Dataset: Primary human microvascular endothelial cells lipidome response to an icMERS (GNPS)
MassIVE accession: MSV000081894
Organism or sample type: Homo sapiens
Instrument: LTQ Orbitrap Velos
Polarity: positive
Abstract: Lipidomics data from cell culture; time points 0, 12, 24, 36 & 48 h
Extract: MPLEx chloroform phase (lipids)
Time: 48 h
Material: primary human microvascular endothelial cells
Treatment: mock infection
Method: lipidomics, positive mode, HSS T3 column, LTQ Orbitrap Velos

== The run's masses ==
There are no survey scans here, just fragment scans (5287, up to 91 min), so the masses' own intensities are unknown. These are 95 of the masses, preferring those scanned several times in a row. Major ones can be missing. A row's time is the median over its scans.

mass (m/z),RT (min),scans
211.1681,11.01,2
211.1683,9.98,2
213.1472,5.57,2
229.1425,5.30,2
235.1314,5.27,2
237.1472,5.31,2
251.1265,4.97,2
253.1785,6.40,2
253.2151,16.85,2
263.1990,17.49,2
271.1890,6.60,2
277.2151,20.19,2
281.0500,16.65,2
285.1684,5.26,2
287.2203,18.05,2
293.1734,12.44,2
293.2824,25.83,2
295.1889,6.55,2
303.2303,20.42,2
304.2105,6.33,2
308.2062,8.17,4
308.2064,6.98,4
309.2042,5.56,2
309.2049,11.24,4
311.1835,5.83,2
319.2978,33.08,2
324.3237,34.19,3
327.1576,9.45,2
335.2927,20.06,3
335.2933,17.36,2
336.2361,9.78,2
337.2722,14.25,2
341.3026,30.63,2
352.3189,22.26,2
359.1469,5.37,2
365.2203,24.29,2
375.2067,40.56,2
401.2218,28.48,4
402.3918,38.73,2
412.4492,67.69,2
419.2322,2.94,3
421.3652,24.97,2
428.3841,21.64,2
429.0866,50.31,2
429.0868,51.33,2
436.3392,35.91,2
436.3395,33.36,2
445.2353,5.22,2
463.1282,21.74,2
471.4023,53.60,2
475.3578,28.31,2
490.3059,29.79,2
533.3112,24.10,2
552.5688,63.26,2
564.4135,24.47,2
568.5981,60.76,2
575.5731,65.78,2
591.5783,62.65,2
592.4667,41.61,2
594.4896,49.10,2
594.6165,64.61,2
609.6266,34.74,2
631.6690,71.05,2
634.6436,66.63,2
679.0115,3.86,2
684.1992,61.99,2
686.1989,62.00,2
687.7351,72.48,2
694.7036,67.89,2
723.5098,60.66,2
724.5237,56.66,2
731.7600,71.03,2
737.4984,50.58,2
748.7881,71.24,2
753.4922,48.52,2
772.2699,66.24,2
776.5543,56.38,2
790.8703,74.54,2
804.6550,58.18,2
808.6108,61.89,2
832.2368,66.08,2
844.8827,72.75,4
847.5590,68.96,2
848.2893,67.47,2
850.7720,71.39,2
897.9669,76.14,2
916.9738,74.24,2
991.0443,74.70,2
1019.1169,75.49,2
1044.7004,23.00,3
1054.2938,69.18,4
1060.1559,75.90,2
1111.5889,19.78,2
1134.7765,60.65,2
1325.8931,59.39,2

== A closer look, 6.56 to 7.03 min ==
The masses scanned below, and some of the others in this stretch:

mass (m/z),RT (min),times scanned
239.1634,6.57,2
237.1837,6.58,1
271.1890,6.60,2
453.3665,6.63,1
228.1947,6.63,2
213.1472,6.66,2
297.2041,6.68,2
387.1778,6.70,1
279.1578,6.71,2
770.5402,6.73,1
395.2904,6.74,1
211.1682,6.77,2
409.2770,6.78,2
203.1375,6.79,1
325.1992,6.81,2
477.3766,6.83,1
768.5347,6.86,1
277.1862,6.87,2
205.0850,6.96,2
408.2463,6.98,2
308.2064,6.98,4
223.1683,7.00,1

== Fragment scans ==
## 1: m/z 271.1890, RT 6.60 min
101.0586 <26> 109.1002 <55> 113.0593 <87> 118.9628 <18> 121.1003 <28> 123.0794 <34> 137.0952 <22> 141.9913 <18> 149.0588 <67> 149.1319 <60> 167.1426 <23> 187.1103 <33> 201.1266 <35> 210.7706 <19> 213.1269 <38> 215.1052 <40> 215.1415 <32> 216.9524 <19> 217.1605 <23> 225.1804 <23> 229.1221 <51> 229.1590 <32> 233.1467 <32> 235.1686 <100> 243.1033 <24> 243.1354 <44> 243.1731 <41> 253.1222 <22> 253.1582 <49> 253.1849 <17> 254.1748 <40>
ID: Tentative composition C15H27O4+. Another ion of the same compound would help confirm this.

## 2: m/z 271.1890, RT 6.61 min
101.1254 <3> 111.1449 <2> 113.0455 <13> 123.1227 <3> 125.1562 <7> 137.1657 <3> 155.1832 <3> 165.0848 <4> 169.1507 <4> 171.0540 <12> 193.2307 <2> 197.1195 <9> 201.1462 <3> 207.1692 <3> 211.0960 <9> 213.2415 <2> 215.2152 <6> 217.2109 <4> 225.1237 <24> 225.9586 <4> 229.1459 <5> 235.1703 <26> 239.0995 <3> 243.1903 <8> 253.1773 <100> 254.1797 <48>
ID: Tentative composition C15H27O4+.

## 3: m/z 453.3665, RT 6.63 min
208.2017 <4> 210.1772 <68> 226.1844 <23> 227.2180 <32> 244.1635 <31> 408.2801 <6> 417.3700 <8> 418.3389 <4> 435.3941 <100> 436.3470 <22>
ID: Tentative composition C26H49N2O4+. This scan alone may not settle the call. Some main peaks are unassigned, so the spectrum may be mixed.

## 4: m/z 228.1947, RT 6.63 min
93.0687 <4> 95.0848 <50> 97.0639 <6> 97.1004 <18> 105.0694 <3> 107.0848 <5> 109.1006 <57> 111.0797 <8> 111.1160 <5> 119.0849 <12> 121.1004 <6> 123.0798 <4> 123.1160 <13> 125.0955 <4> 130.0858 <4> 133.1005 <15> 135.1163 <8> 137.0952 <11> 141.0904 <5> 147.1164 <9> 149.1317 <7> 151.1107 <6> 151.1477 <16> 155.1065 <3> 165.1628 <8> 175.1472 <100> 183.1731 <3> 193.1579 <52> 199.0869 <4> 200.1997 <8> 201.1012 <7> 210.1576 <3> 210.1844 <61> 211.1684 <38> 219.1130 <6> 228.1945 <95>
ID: Composition C13H26NO2+; not identified further. Class: Fatty Acyls.
Peak formulas, by exact mass: m/z 228.1945 precursor; m/z 211.1684 C13H23O2+; m/z 210.1844 C13H24NO+; m/z 200.1997 C12H26NO+; m/z 193.1579 C13H21O+; m/z 175.1472 C13H19+; m/z 165.1628 C12H21+; m/z 151.1477 C11H19+; m/z 151.1107 C10H15O+; m/z 149.1317 C11H17+; m/z 147.1164 C11H15+; m/z 141.0904 C8H13O2+; m/z 135.1163 C10H15+; m/z 133.1005 C10H13+; m/z 123.1160 C9H15+; m/z 121.1004 C9H13+; m/z 119.0849 C9H11+; m/z 111.1160 C8H15+; m/z 111.0797 C7H11O+; m/z 109.1006 C8H13+; m/z 107.0848 C8H11+; m/z 97.1004 C7H13+; m/z 97.0639 C6H9O+; m/z 95.0848 C7H11+

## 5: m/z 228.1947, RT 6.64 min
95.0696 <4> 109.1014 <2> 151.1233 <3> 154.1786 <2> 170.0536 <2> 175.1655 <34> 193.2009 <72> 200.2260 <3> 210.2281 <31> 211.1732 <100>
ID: Tentative composition C13H26NO2+. Some main peaks are unassigned, so the spectrum may be mixed.

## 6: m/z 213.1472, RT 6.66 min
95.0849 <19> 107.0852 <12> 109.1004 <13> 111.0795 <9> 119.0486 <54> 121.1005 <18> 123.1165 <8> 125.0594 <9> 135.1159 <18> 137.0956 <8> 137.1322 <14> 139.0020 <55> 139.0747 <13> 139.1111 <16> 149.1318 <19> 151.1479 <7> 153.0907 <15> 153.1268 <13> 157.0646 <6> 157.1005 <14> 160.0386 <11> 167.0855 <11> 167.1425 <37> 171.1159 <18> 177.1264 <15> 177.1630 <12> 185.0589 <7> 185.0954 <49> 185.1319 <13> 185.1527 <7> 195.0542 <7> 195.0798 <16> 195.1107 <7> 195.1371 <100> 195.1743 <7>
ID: Composition C12H21O3+; not identified further.
Peak formulas, by exact mass: m/z 195.1371 C12H19O2+; m/z 185.1527 C11H21O2+; m/z 177.1264 C12H17O+; m/z 167.1425 C11H19O+; m/z 153.1268 C10H17O+; m/z 153.0907 C9H13O2+; m/z 151.1479 C11H19+; m/z 149.1318 C11H17+; m/z 139.1111 C9H15O+; m/z 139.0747 C8H11O2+; m/z 137.1322 C10H17+; m/z 137.0956 C9H13O+; m/z 135.1159 C10H15+; m/z 125.0594 C7H9O2+; m/z 123.1165 C9H15+; m/z 121.1005 C9H13+; m/z 111.0795 C7H11O+; m/z 109.1004 C8H13+; m/z 107.0852 C8H11+; m/z 95.0849 C7H11+
Candidates for C12H20O3 [M+H]+, with the chance of each: Dihydrojasmonic Acid, CCCCCC1C(=O)CCC1CC(=O)O, p=0.10; none of these, p=0.90

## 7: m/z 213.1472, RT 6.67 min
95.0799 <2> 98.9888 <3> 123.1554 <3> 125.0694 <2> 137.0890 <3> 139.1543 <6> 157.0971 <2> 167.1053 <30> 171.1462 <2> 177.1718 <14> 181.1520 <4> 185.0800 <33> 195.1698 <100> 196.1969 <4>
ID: Composition C12H21O3+; not identified further. This scan alone may not settle the call. Some main peaks are unassigned, so the spectrum may be mixed.

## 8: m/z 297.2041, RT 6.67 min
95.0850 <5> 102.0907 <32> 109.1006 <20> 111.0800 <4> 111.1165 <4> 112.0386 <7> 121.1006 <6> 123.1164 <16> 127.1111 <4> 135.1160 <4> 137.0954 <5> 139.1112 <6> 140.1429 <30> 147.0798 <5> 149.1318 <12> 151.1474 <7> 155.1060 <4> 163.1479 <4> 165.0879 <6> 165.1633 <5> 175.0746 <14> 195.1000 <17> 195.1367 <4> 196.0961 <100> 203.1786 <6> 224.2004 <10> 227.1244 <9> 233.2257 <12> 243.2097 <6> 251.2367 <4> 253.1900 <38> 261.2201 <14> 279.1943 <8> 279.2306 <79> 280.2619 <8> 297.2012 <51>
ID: Tentative composition C17H29O4+. The call may need more than this one scan. Some main peaks are unassigned, so the spectrum may be mixed.

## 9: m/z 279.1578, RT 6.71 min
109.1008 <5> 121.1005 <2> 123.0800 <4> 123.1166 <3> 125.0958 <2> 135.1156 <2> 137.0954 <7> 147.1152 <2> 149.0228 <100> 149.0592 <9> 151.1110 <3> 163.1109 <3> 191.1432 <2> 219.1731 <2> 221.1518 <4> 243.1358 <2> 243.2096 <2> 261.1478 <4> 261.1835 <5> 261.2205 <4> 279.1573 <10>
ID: Likely formula C16H22O4 ([M+H]+, ion C16H23O4+). Class: Benzene and substituted derivatives.
Peak formulas, by exact mass: m/z 279.1573 precursor; m/z 149.0592 C9H9O2+; m/z 149.0228 C8H5O3+; m/z 137.0954 C9H13O+; m/z 123.0800 C8H11O+; m/z 109.1008 C8H13+

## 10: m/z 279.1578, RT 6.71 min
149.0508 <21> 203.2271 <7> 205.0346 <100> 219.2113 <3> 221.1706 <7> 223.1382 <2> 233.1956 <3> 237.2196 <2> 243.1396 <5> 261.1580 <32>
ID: Composition C16H23O4+; not identified further. This scan alone may not settle the call. Some main peaks are unassigned, so the spectrum may be mixed.

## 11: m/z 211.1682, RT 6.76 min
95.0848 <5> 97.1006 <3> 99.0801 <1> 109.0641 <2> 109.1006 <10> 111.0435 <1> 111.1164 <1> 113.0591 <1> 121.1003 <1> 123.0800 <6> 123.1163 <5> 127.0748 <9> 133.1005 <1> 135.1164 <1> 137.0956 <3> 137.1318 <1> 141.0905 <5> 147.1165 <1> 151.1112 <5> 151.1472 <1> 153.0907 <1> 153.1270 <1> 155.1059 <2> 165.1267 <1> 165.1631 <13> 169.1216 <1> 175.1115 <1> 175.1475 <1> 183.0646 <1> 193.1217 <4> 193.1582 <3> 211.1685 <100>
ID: Likely formula C13H22O2 ([M+H]+, ion C13H23O2+).
Peak formulas, by exact mass: m/z 211.1685 precursor; m/z 193.1582 C13H21O+; m/z 175.1475 C13H19+; m/z 169.1216 C10H17O2+; m/z 165.1631 C12H21+; m/z 165.1267 C11H17O+; m/z 155.1059 C9H15O2+; m/z 153.1270 C10H17O+; m/z 153.0907 C9H13O2+; m/z 151.1472 C11H19+; m/z 151.1112 C10H15O+; m/z 147.1165 C11H15+; m/z 141.0905 C8H13O2+; m/z 137.1318 C10H17+; m/z 137.0956 C9H13O+; m/z 135.1164 C10H15+; m/z 133.1005 C10H13+; m/z 127.0748 C7H11O2+; m/z 123.1163 C9H15+; m/z 123.0800 C8H11O+; m/z 121.1003 C9H13+; m/z 113.0591 C6H9O2+; m/z 111.1164 C8H15+; m/z 111.0435 C6H7O2+; m/z 109.1006 C8H13+; m/z 109.0641 C7H9O+; m/z 99.0801 C6H11O+; m/z 97.1006 C7H13+; m/z 95.0848 C7H11+
Candidates for C13H22O2 [M+H]+, with the chance of each: 2-heptyl-3,4-dimethyl-2H-furan-5-one, CCCCCCCC1OC(=O)C(C)=C1C, p=0.17; 5-methyl-3-(5-methylheptyl)furan-2(5H)-one, CCC(C)CCCCC1=CC(C)OC1=O, p=0.04; 3-nonylideneoxolan-2-one, CCCCCCCCC=C1CCOC1=O, p=0.03; none of these, p=0.76

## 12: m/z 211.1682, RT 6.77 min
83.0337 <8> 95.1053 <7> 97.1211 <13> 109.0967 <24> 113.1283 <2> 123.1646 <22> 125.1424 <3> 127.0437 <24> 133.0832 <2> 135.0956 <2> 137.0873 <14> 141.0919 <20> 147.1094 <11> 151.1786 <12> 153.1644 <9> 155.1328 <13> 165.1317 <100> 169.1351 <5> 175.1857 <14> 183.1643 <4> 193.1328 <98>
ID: Composition C13H23O2+; not identified further. This scan alone may not settle the call. Some main peaks are unassigned, so the spectrum may be mixed.

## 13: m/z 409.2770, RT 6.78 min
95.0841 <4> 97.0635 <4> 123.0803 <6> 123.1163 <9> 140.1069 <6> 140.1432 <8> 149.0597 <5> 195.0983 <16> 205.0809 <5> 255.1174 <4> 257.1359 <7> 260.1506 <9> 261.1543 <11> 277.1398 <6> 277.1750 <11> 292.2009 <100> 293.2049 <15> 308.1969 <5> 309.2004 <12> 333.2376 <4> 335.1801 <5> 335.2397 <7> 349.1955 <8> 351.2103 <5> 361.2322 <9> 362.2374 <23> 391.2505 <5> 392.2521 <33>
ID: Precursor loses NH3 to 392.2521. By mass alone: 140.1432 C9H18N+, 140.1069 C8H14NO+, 123.1163 C9H15+, 123.0803 C8H11O+. Formula candidates: C21H37N4O4+, score 0.35.

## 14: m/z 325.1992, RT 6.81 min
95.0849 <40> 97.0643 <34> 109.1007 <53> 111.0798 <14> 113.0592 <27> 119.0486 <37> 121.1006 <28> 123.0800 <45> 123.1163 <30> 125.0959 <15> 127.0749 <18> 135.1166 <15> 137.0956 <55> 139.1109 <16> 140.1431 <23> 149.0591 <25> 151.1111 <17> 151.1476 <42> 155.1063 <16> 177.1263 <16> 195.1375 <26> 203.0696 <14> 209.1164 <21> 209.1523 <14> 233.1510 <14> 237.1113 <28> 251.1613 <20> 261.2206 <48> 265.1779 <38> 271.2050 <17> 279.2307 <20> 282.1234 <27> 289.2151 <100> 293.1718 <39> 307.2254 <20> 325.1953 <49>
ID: Tentative composition C18H29O5+. The call may need more than this one scan.
Peak formulas, by exact mass: m/z 265.1779 C16H25O3+; m/z 237.1113 C13H17O4+; m/z 209.1523 C13H21O2+; m/z 209.1164 C12H17O3+; m/z 195.1375 C12H19O2+; m/z 177.1263 C12H17O+; m/z 155.1063 C9H15O2+; m/z 151.1476 C11H19+; m/z 151.1111 C10H15O+; m/z 149.0591 C9H9O2+; m/z 139.1109 C9H15O+; m/z 137.0956 C9H13O+; m/z 135.1166 C10H15+; m/z 127.0749 C7H11O2+; m/z 125.0959 C8H13O+; m/z 123.1163 C9H15+; m/z 123.0800 C8H11O+; m/z 121.1006 C9H13+; m/z 119.0486 C8H7O+; m/z 113.0592 C6H9O2+; m/z 111.0798 C7H11O+; m/z 109.1007 C8H13+; m/z 97.0643 C6H9O+; m/z 95.0849 C7H11+

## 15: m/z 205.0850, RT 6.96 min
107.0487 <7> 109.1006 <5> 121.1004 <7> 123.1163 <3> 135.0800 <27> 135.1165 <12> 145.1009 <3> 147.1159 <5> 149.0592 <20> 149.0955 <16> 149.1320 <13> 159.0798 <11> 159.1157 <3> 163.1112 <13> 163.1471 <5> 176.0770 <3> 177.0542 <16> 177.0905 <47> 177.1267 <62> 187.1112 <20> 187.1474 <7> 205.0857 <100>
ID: Tentative composition C12H13O3+.
Peak formulas, by exact mass: m/z 205.0857 precursor; m/z 177.0905 C11H13O2+; m/z 177.0542 C10H9O3+; m/z 159.0798 C11H11O+; m/z 149.0955 C10H13O+; m/z 149.0592 C9H9O2+; m/z 135.0800 C9H11O+; m/z 121.1004 C9H13+; m/z 107.0487 C7H7O+

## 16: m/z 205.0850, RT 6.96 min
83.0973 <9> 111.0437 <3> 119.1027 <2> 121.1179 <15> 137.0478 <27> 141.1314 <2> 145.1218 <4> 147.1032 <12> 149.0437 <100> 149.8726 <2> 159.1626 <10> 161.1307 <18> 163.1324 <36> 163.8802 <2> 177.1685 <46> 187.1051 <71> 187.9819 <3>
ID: Tentative composition C12H13O3+. This scan alone may not settle the call. Some main peaks are unassigned, so the spectrum may be mixed.

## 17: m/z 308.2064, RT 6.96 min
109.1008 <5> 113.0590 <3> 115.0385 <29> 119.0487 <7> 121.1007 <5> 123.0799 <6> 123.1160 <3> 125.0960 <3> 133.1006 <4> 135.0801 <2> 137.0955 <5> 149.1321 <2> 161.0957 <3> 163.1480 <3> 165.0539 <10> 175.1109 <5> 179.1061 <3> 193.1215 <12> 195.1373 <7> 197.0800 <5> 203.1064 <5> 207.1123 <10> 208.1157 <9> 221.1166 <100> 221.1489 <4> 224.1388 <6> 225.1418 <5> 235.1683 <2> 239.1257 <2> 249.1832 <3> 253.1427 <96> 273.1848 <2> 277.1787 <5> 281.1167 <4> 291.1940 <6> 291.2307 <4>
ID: Not annotated.

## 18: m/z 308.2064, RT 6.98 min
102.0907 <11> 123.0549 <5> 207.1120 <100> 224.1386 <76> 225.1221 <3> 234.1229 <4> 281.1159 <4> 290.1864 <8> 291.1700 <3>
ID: Unassigned.

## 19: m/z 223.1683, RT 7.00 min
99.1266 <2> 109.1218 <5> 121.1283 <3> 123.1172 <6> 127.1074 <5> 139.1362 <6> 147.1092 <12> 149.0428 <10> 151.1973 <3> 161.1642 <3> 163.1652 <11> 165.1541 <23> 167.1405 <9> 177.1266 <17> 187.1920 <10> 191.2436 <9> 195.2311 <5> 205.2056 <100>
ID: Tentative composition C14H23O2+. This scan alone may not settle the call. Some main peaks are unassigned, so the spectrum may be mixed.

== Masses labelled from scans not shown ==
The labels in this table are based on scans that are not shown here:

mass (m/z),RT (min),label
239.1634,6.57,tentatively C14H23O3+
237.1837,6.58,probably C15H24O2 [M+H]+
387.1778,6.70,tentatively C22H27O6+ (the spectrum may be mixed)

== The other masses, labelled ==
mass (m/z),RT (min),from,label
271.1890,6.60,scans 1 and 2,tentatively C15H27O4+
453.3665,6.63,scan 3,tentatively C26H49N2O4+ (the spectrum may be mixed)
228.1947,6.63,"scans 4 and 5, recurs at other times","C13H26NO2+ (perhaps background, or a peak's tail)"
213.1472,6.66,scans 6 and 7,C12H21O3+
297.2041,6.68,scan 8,tentatively C17H29O4+ (the spectrum may be mixed)
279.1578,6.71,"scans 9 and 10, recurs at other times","probably C16H22O4 [M+H]+ (perhaps background, or a peak's tail)"
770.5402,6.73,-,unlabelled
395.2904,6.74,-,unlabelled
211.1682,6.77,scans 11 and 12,probably C13H22O2 [M+H]+
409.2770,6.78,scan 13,unlabelled
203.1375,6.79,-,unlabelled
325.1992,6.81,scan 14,tentatively C18H29O5+
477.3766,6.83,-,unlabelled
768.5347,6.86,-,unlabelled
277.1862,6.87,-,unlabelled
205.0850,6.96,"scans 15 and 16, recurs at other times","tentatively C12H13O3+ (perhaps background, or a peak's tail)"
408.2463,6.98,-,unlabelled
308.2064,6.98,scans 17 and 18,unlabelled
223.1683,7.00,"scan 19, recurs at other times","tentatively C14H23O2+ (the spectrum may be mixed) (perhaps background, or a peak's tail)"